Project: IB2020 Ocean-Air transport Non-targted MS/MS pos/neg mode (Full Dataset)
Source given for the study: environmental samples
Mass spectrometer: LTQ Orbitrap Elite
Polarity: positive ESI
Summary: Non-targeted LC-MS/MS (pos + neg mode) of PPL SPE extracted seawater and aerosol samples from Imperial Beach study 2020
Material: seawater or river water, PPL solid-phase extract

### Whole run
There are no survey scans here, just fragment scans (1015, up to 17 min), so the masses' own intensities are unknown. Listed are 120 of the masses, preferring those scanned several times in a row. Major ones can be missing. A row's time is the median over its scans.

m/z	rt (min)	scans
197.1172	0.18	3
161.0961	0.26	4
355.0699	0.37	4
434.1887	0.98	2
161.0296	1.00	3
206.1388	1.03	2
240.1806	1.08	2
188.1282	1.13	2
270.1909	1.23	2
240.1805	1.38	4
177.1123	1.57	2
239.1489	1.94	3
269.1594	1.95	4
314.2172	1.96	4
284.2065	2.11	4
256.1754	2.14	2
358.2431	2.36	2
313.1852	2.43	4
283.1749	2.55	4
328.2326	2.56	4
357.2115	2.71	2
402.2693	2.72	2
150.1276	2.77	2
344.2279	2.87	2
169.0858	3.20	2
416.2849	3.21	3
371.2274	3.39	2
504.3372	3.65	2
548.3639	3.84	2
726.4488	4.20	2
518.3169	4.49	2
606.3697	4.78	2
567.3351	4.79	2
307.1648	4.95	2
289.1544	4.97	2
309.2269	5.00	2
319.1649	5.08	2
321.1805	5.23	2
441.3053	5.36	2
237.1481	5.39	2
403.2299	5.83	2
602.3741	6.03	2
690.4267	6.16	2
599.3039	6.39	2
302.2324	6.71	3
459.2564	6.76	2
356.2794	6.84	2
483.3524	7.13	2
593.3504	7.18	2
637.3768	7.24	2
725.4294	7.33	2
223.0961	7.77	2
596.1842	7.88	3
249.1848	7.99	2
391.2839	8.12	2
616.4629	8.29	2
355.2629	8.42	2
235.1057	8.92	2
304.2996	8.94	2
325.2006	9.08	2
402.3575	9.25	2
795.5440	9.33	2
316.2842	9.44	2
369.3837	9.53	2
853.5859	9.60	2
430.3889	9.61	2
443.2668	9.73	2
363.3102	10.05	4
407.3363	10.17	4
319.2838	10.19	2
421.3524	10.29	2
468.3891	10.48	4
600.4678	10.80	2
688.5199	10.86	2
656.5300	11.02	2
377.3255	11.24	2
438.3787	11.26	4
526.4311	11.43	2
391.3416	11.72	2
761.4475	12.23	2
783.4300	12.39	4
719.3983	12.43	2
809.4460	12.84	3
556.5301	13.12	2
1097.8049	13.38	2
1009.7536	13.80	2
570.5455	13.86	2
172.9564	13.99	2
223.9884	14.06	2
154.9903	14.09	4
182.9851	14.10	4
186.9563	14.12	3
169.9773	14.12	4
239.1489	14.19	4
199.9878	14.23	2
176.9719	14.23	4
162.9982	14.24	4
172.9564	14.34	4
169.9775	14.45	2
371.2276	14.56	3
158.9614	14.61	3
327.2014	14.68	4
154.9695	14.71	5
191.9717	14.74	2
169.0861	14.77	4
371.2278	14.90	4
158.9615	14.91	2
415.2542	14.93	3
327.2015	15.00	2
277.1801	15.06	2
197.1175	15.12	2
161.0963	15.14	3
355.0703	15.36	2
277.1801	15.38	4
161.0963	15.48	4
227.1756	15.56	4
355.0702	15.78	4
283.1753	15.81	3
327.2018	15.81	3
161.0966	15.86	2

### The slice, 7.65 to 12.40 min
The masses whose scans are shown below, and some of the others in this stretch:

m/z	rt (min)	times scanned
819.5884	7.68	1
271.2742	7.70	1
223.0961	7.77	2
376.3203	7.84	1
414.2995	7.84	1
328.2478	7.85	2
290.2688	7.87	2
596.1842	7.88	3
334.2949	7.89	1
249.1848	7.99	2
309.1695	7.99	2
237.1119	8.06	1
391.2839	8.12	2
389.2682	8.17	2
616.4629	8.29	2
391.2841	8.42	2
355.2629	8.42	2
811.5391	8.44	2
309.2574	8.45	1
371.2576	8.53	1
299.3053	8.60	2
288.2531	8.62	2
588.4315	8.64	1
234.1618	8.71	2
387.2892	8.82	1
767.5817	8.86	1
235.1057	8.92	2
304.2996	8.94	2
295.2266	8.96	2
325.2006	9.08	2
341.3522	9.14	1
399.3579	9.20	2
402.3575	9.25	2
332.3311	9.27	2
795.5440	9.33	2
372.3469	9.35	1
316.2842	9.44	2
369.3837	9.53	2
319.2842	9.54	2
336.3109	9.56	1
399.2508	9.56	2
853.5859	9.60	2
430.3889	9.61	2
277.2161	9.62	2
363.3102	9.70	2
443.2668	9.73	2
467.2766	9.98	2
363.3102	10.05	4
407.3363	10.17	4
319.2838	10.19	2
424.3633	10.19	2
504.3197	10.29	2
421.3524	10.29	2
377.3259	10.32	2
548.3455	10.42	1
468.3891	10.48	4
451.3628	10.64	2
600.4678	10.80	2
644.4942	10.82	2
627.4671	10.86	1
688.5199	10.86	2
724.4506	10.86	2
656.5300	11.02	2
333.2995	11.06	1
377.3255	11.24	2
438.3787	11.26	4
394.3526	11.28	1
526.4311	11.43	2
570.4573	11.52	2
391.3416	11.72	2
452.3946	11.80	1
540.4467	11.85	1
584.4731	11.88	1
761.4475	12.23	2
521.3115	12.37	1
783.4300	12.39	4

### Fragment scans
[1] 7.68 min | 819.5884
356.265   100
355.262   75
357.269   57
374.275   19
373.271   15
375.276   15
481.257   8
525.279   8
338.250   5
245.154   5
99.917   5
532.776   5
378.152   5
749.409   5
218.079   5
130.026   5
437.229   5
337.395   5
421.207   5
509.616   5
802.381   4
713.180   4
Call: Best ion formula, uncertain: C48H81O10+. The selected precursor is its M+2 isotope peak.

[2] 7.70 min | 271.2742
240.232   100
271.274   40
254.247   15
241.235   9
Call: Likely formula C16H34N2O ([M+H]+, ion C16H35N2O+).
Peak formulas, by exact mass:
- 240.232 = C15H30NO+ loss of CH5N
- 254.247 = C16H32NO+ loss of NH3
- 271.274 = C16H35N2O+ (precursor)

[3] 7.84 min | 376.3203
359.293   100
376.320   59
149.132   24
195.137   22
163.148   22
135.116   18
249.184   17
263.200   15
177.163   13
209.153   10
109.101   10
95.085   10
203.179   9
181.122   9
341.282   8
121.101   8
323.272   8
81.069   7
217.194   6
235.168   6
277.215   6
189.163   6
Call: The ion is C24H42NO2+. Class: Steroids and steroid derivatives.
Peak formulas, by exact mass:
- 81.069 = C6H9+
- 95.085 = C7H11+
- 109.101 = C8H13+
- 121.101 = C9H13+
- 135.116 = C10H15+
- 149.132 = C11H17+
- 163.148 = C12H19+
- 177.163 = C13H21+
- 181.122 = C11H17O2+
- 189.163 = C14H21+
- 195.137 = C12H19O2+
- 203.179 = C15H23+
- 209.153 = C13H21O2+
- 217.194 = C16H25+
- 235.168 = C15H23O2+
- 249.184 = C16H25O2+
- 263.200 = C17H27O2+
- 277.215 = C18H29O2+ loss of C6H13N
- 323.272 = C24H35+ loss of 2 H2O + NH3
- 341.282 = C24H37O+ loss of H2O + NH3
- 359.293 = C24H39O2+ loss of NH3
- 376.320 = C24H42NO2+ (precursor)

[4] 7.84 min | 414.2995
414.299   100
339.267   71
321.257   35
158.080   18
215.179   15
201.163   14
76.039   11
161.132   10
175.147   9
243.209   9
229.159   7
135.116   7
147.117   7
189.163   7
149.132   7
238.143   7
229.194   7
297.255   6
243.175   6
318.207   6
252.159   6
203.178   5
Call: The ion is C26H40NO3+. Class: Steroids and steroid derivatives.
Peak formulas, by exact mass:
- 76.039 = C2H6NO2+
- 135.116 = C10H15+
- 147.117 = C11H15+
- 149.132 = C11H17+
- 158.080 = C7H12NO3+
- 161.132 = C12H17+
- 175.147 = C13H19+
- 189.163 = C14H21+
- 201.163 = C15H21+
- 203.178 = C15H23+
- 215.179 = C16H23+
- 229.194 = C17H25+
- 238.143 = C13H20NO3+
- 243.209 = C18H27+
- 252.159 = C14H22NO3+
- 321.257 = C24H33+ loss of C2H7NO3
- 339.267 = C24H35O+ loss of C2H5NO2
- 414.299 = C26H40NO3+ (precursor)

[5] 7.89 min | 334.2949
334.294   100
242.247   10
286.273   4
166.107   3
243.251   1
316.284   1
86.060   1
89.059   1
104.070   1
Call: Likely formula C18H39NO4 ([M+H]+, ion C18H40NO4+). Class: Organonitrogen compounds.
Chance of each structure for C18H39NO4 [M+H]+:
- CCCCCCCCCCCC[N+]([O-])(CCO)CCOCCO (in silico) (0.12)
- 3-[2,3-dihydroxypropyl(dodecyl)amino]propane-1,2-diol, CCCCCCCCCCCCN(CC(O)CO)CC(O)CO (0.11)
- none of these (0.77)
Peak formulas, by exact mass:
- 86.060 = C4H8NO+
- 104.070 = C4H10NO2+
- 166.107 = C6H16NO4+
- 242.247 = C15H32NO+ loss of C3H8O3
- 286.273 = C17H36NO2+ loss of CH4O2
- 316.284 = C18H38NO3+ loss of H2O
- 334.294 = C18H40NO4+ (precursor)

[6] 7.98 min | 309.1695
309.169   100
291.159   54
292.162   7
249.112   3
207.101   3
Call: Likely formula C17H24O5 ([M+H]+, ion C17H25O5+).
Chance of each structure for C17H24O5 [M+H]+:
- Cc1c(O)c(C(=O)CC(C)C)c(O)c(C(=O)CC(C)C)c1O (0.10)
- 1-(2,4,6-trihydroxy-3-methyl-5-pentanoylphenyl)pentan-1-one, CCCCC(=O)c1c(O)c(C)c(O)c(C(=O)CCCC)c1O (0.04)
- none of these (0.86)
Peak formulas, by exact mass:
- 207.101 = C12H15O3+
- 249.112 = C14H17O4+ loss of C3H8O
- 291.159 = C17H23O4+ loss of H2O
- 309.169 = C17H25O5+ (precursor)

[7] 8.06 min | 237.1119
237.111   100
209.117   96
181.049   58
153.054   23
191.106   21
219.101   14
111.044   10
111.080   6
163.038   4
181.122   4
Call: The ion is C13H17O4+.
Peak formulas, by exact mass:
- 111.044 = C6H7O2+
- 111.080 = C7H11O+
- 153.054 = C8H9O3+ loss of C5H8O
- 163.038 = C9H7O3+ loss of C4H10O
- 181.049 = C9H9O4+ loss of C4H8
- 181.122 = C11H17O2+ loss of C2O2
- 191.106 = C12H15O2+ loss of CH2O2
- 209.117 = C12H17O3+ loss of CO
- 219.101 = C13H15O3+ loss of H2O
- 237.111 = C13H17O4+ (precursor)

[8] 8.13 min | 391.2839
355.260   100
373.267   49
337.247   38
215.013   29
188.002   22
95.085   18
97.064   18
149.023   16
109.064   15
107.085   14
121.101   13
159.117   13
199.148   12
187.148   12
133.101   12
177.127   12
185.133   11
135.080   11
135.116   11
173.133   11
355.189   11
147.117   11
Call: The ion is C24H39O4+.

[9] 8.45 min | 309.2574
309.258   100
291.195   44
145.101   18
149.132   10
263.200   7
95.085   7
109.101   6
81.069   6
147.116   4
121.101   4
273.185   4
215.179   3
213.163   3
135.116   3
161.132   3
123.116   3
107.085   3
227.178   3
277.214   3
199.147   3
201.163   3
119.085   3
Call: Best ion formula, uncertain: C23H33+. This spectrum alone may not be enough to confirm it.

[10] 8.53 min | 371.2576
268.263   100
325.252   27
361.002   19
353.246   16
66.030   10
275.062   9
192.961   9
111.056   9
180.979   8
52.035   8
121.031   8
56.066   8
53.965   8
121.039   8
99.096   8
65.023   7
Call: Losses from the precursor: H2O to 353.246, CH2O2 to 325.252. No confident formula. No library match.

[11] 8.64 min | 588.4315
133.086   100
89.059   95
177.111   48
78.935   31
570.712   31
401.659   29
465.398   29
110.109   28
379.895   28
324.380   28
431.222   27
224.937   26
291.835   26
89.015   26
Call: The ion is C28H62NO11+. This scan alone may not settle the call.

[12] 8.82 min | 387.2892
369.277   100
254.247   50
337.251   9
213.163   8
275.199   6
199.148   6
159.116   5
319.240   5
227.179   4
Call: [M+H-2H2O]+ of C25H42O5; probably Cholic Acid, Methyl Ester, COC(=O)CCC(C)C1CCC2C3C(O)CC4CC(O)CCC4(C)C3CC(O)C12C or a near isomer. Class: Steroids and steroid derivatives.
Chance of each structure for C25H42O5 [M+H-2H2O]+:
- Cholic Acid, Methyl Ester, COC(=O)CCC(C)C1CCC2C3C(O)CC4CC(O)CCC4(C)C3CC(O)C12C (0.26)
- none of these (0.74)
Peak formulas, by exact mass:
- 159.116 = C12H15+
- 199.148 = C15H19+
- 213.163 = C16H21+
- 227.179 = C17H23+
- 275.199 = C18H27O2+
- 337.251 = C24H33O+
- 369.277 = C25H37O2+ loss of H2O

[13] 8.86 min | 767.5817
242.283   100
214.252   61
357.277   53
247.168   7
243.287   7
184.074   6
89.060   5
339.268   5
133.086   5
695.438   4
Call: Best ion formula, uncertain: C48H79O7+. Much of the strong signal is not assigned to this ion.

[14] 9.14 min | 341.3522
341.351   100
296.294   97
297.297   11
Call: [M+H]+ of C21H44N2O; probably N-[3-(dimethylamino)propyl]hexadecanamide, CCCCCCCCCCCCCCCC(=O)NCCCN(C)C or a near isomer. Class: Fatty Acyls.
Peak formulas, by exact mass:
- 296.294 = C19H38NO+ loss of C2H7N
- 341.351 = C21H45N2O+ (precursor)

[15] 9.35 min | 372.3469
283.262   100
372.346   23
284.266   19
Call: [M]+ of C22H46NO3; probably 2-hexadecanoyloxyethyl-(2-hydroxyethyl)-dimethylazanium, CCCCCCCCCCCCCCCC(=O)OCC[N+](C)(C)CCO or a near isomer.
Peak formulas, by exact mass:
- 283.262 = C18H35O2+ loss of C4H11NO
- 372.346 = C22H46NO3+ (precursor)

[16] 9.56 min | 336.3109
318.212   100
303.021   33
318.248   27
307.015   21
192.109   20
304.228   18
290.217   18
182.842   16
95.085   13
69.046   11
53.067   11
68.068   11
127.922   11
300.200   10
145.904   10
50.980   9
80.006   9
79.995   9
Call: Best ion formula, uncertain: C18H42NO4+. This ion alone may not settle the call.

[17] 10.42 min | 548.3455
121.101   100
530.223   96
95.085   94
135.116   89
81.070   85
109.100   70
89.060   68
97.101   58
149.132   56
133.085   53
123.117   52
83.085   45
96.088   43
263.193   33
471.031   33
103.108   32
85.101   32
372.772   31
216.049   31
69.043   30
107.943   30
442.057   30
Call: Best ion formula, uncertain: C24H54NO10S+. This spectrum alone may not be enough to confirm it.
Peak formulas, by exact mass:
- 81.070 = C6H9+
- 83.085 = C6H11+
- 85.101 = C6H13+
- 89.060 = C4H9O2+
- 95.085 = C7H11+
- 97.101 = C7H13+
- 109.100 = C8H13+
- 121.101 = C9H13+
- 123.117 = C9H15+
- 135.116 = C10H15+
- 149.132 = C11H17+
- 216.049 = C8H10NO6+

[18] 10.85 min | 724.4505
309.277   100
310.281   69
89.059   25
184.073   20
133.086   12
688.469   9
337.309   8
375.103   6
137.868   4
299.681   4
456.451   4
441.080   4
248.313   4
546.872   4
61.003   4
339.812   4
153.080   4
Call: Low-mass fragments fit 89.059 C4H9O2+. Often a marker: 89.059 (polyethylene glycol unit); isomers are possible. Ranked ion formulas (unconfirmed): C39H63N3NaO8+, score 0.12. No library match.

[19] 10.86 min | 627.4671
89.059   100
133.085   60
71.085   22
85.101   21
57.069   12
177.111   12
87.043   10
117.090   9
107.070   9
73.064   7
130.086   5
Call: Tentatively CCCCCCCCCCCCOCCOCCOCCOCCOCCOCCOCCOCCOCCOCCO or a related isomer (C32H66O11, [M+H]+). Class: Organooxygen compounds.
Chance of each structure for C32H66O11 [M+H]+:
- CCCCCCCCCCCCOCCOCCOCCOCCOCCOCCOCCOCCOCCOCCO (0.33)
- none of these (0.67)
Peak formulas, by exact mass:
- 57.069 = C4H9+
- 71.085 = C5H11+
- 73.064 = C4H9O+
- 85.101 = C6H13+
- 87.043 = C4H7O2+
- 89.059 = C4H9O2+
- 107.070 = C4H11O3+
- 117.090 = C6H13O2+
- 177.111 = C8H17O4+

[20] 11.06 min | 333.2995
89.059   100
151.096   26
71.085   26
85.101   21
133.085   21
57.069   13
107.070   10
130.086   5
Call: Tentatively 2-[2-(2-tridecoxyethoxy)ethoxy]ethanol, CCCCCCCCCCCCCOCCOCCOCCO or a related isomer (C19H40O4, [M+H]+). Class: Organooxygen compounds.
Peak formulas, by exact mass:
- 57.069 = C4H9+
- 71.085 = C5H11+
- 85.101 = C6H13+
- 107.070 = C4H11O3+
- 151.096 = C6H15O4+

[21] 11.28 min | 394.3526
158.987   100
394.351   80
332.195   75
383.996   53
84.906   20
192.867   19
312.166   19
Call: Best ion formula, uncertain: C21H48NO5+. This ion alone may not settle the call.

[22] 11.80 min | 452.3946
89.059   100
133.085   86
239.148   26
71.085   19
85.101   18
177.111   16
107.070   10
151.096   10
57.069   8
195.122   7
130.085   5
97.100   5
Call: [M+NH4]+ of C24H50O6; probably CCCCCCCCCCCCCCOCCOCCOCCOCCOCCO or a near isomer. Class: Organooxygen compounds.
Peak formulas, by exact mass:
- 57.069 = C4H9+
- 71.085 = C5H11+
- 85.101 = C6H13+
- 97.100 = C7H13+
- 107.070 = C4H11O3+
- 151.096 = C6H15O4+
- 195.122 = C8H19O5+
- 239.148 = C10H23O6+

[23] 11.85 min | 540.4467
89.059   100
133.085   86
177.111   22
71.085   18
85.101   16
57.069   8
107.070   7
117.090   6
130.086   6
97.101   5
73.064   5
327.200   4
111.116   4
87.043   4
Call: Tentatively CCCCCCCCCCCCCCOCCOCCOCCOCCOCCOCCOCCO or a related isomer (C28H58O8, [M+NH4]+). Class: Organooxygen compounds.
Chance of each structure for C28H58O8 [M+NH4]+:
- CCCCCCCCCCCCCCOCCOCCOCCOCCOCCOCCOCCO (0.33)
- none of these (0.67)
Peak formulas, by exact mass:
- 57.069 = C4H9+
- 71.085 = C5H11+
- 73.064 = C4H9O+
- 85.101 = C6H13+
- 87.043 = C4H7O2+
- 97.101 = C7H13+
- 107.070 = C4H11O3+
- 111.116 = C8H15+
- 117.090 = C6H13O2+
- 327.200 = C14H31O8+

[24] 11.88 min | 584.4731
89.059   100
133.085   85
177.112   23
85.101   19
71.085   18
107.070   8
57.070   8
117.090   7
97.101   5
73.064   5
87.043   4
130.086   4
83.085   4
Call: Tentatively CCCCCCCCCCCCCCOCCOCCOCCOCCOCCOCCOCCOCCO or a related isomer (C30H62O9, [M+NH4]+). Class: Organooxygen compounds.
Chance of each structure for C30H62O9 [M+NH4]+:
- CCCCCCCCCCCCCCOCCOCCOCCOCCOCCOCCOCCOCCO (0.35)
- none of these (0.65)
Peak formulas, by exact mass:
- 57.070 = C4H9+
- 71.085 = C5H11+
- 73.064 = C4H9O+
- 83.085 = C6H11+
- 85.101 = C6H13+
- 87.043 = C4H7O2+
- 89.059 = C4H9O2+
- 97.101 = C7H13+
- 107.070 = C4H11O3+
- 117.090 = C6H13O2+
- 177.112 = C8H17O4+

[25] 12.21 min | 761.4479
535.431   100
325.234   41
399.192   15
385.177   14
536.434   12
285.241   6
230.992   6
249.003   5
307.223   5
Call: Tentatively the lipid SQDG 28:0 (C37H70O12S, [M+Na]+).
Peak formulas, by exact mass:
- 249.003 = C6H10NaO7S+
- 285.241 = C17H33O3+
- 307.223 = C17H32NaO3+
- 325.234 = C17H34NaO4+
- 535.431 = C31H60NaO5+

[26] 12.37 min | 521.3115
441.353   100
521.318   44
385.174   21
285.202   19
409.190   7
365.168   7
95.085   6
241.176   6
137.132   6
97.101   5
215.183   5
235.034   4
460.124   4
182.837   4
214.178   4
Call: Losses from the precursor: SO3 to 441.353. Low-mass fragments fit 97.101 C7H13+, 95.085 C7H11+. No confident formula. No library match.

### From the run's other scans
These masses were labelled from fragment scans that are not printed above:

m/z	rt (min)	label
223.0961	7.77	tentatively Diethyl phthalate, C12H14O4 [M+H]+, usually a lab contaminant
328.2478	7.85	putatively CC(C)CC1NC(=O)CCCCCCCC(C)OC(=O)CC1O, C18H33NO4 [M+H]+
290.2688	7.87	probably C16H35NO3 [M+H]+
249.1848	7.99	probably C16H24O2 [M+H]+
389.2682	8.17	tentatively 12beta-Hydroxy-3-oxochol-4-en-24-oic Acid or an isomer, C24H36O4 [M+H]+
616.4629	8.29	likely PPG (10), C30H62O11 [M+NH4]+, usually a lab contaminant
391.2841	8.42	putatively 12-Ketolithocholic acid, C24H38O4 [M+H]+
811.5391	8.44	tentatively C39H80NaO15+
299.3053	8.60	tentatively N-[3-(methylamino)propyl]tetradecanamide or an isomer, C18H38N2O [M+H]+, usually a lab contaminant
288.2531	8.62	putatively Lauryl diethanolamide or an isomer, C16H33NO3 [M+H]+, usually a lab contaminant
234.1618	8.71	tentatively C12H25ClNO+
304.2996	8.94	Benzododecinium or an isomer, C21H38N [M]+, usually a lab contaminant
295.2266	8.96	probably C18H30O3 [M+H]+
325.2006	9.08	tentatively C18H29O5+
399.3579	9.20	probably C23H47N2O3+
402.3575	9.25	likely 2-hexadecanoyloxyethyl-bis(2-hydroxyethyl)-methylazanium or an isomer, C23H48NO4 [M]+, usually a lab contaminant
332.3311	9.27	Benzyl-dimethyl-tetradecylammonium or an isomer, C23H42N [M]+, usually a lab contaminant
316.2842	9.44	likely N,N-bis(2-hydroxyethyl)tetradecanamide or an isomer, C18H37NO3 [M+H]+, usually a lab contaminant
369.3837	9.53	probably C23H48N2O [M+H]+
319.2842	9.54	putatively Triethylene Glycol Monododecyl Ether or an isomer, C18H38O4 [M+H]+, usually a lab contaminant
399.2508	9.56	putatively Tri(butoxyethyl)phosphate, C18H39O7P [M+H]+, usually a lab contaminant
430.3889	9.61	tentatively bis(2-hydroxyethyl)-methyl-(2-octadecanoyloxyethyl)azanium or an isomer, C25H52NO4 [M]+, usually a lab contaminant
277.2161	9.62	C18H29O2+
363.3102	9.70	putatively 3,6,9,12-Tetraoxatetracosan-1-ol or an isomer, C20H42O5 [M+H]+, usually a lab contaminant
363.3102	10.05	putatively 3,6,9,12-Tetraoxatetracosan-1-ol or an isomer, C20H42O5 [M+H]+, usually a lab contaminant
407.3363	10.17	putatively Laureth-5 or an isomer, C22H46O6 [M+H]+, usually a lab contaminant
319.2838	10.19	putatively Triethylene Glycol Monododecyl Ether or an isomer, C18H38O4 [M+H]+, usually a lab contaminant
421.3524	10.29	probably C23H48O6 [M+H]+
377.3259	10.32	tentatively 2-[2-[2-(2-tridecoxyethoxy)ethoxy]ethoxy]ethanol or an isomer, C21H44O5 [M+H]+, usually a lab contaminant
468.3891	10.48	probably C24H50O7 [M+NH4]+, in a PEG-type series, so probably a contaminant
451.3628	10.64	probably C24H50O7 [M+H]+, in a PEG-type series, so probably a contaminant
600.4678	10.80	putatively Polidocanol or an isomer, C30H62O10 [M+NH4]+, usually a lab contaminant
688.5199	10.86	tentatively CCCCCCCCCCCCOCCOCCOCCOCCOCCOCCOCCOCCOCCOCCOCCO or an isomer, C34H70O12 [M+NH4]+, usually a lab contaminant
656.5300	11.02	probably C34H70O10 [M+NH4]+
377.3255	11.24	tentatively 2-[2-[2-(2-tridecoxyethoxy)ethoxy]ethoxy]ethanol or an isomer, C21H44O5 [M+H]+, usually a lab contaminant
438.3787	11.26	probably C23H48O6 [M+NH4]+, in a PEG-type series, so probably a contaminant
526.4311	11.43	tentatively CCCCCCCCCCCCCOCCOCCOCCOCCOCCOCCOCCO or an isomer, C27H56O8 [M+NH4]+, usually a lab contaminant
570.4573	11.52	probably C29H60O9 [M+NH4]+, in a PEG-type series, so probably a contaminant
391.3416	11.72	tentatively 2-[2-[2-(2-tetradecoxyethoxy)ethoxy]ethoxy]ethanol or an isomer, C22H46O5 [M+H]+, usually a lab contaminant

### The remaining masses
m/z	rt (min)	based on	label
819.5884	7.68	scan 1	perhaps an isotope peak of C48H81O10+
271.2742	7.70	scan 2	probably C16H34N2O [M+H]+
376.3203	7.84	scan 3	C24H42NO2+
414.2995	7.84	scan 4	C26H40NO3+
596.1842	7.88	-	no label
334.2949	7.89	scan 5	probably C18H39NO4 [M+H]+
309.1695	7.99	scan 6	probably C17H24O5 [M+H]+
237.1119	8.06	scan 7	C13H17O4+
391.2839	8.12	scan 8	probably C24H39O4+
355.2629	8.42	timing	probably [M+H-2H2O]+ of the molecule that gives 391.2841 (putatively 12-Ketolithocholic acid)
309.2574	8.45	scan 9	tentatively C23H33+
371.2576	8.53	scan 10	no label
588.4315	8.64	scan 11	probably C28H62NO11+
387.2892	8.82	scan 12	likely Cholic Acid, Methyl Ester or an isomer, C25H42O5 [M+H-2H2O]+
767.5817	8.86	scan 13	tentatively C48H79O7+ (the spectrum may be mixed)
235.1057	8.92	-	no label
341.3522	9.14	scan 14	likely N-[3-(dimethylamino)propyl]hexadecanamide or an isomer, C21H44N2O [M+H]+, usually a lab contaminant
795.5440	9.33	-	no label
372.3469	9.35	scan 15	likely 2-hexadecanoyloxyethyl-(2-hydroxyethyl)-dimethylazanium or an isomer, C22H46NO3 [M]+
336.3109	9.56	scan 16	tentatively C18H42NO4+, in a PEG-type series, so probably a contaminant
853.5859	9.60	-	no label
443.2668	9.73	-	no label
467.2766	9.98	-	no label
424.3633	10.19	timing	probably [M+NH4]+ of the molecule that gives 407.3363 (putatively Laureth-5 or an isomer), usually a lab contaminant
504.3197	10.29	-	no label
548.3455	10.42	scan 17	tentatively C24H54NO10S+
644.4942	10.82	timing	probably [M+NH4]+ of the molecule that gives 627.4671 (tentatively CCCCCCCCCCCCOCCOCCOCCOCCOCCOCCOCCOCCOCCOCCO or an isomer), usually a lab contaminant
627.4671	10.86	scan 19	tentatively CCCCCCCCCCCCOCCOCCOCCOCCOCCOCCOCCOCCOCCOCCO or an isomer, C32H66O11 [M+H]+, usually a lab contaminant
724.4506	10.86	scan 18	no label
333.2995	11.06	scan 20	tentatively 2-[2-(2-tridecoxyethoxy)ethoxy]ethanol or an isomer, C19H40O4 [M+H]+, usually a lab contaminant
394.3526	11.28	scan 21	tentatively C21H48NO5+, in a PEG-type series, so probably a contaminant
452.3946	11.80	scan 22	likely CCCCCCCCCCCCCCOCCOCCOCCOCCOCCO or an isomer, C24H50O6 [M+NH4]+, usually a lab contaminant
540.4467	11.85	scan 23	tentatively CCCCCCCCCCCCCCOCCOCCOCCOCCOCCOCCOCCO or an isomer, C28H58O8 [M+NH4]+, usually a lab contaminant
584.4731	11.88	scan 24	tentatively CCCCCCCCCCCCCCOCCOCCOCCOCCOCCOCCOCCOCCO or an isomer, C30H62O9 [M+NH4]+, usually a lab contaminant
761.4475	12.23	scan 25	tentatively SQDG 28:0, C37H70O12S [M+Na]+
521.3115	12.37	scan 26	no label
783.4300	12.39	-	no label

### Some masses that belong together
- At 8.42 min, 2 masses probably come from one molecule, putatively 12-Ketolithocholic acid (C24H38O4): 391.2841 [M+H]+ and 355.2629 [M+H-2H2O]+.
- At 10.17 min, 2 masses probably come from one molecule, putatively Laureth-5 or an isomer (C22H46O6), usually a lab contaminant: 407.3363 [M+H]+ and 424.3633 [M+NH4]+.
- At 10.86 min, 2 masses probably come from one molecule, tentatively CCCCCCCCCCCCOCCOCCOCCOCCOCCOCCOCCOCCOCCOCCO or an isomer (C32H66O11), usually a lab contaminant: 627.4671 [M+H]+ and 644.4942 [M+NH4]+.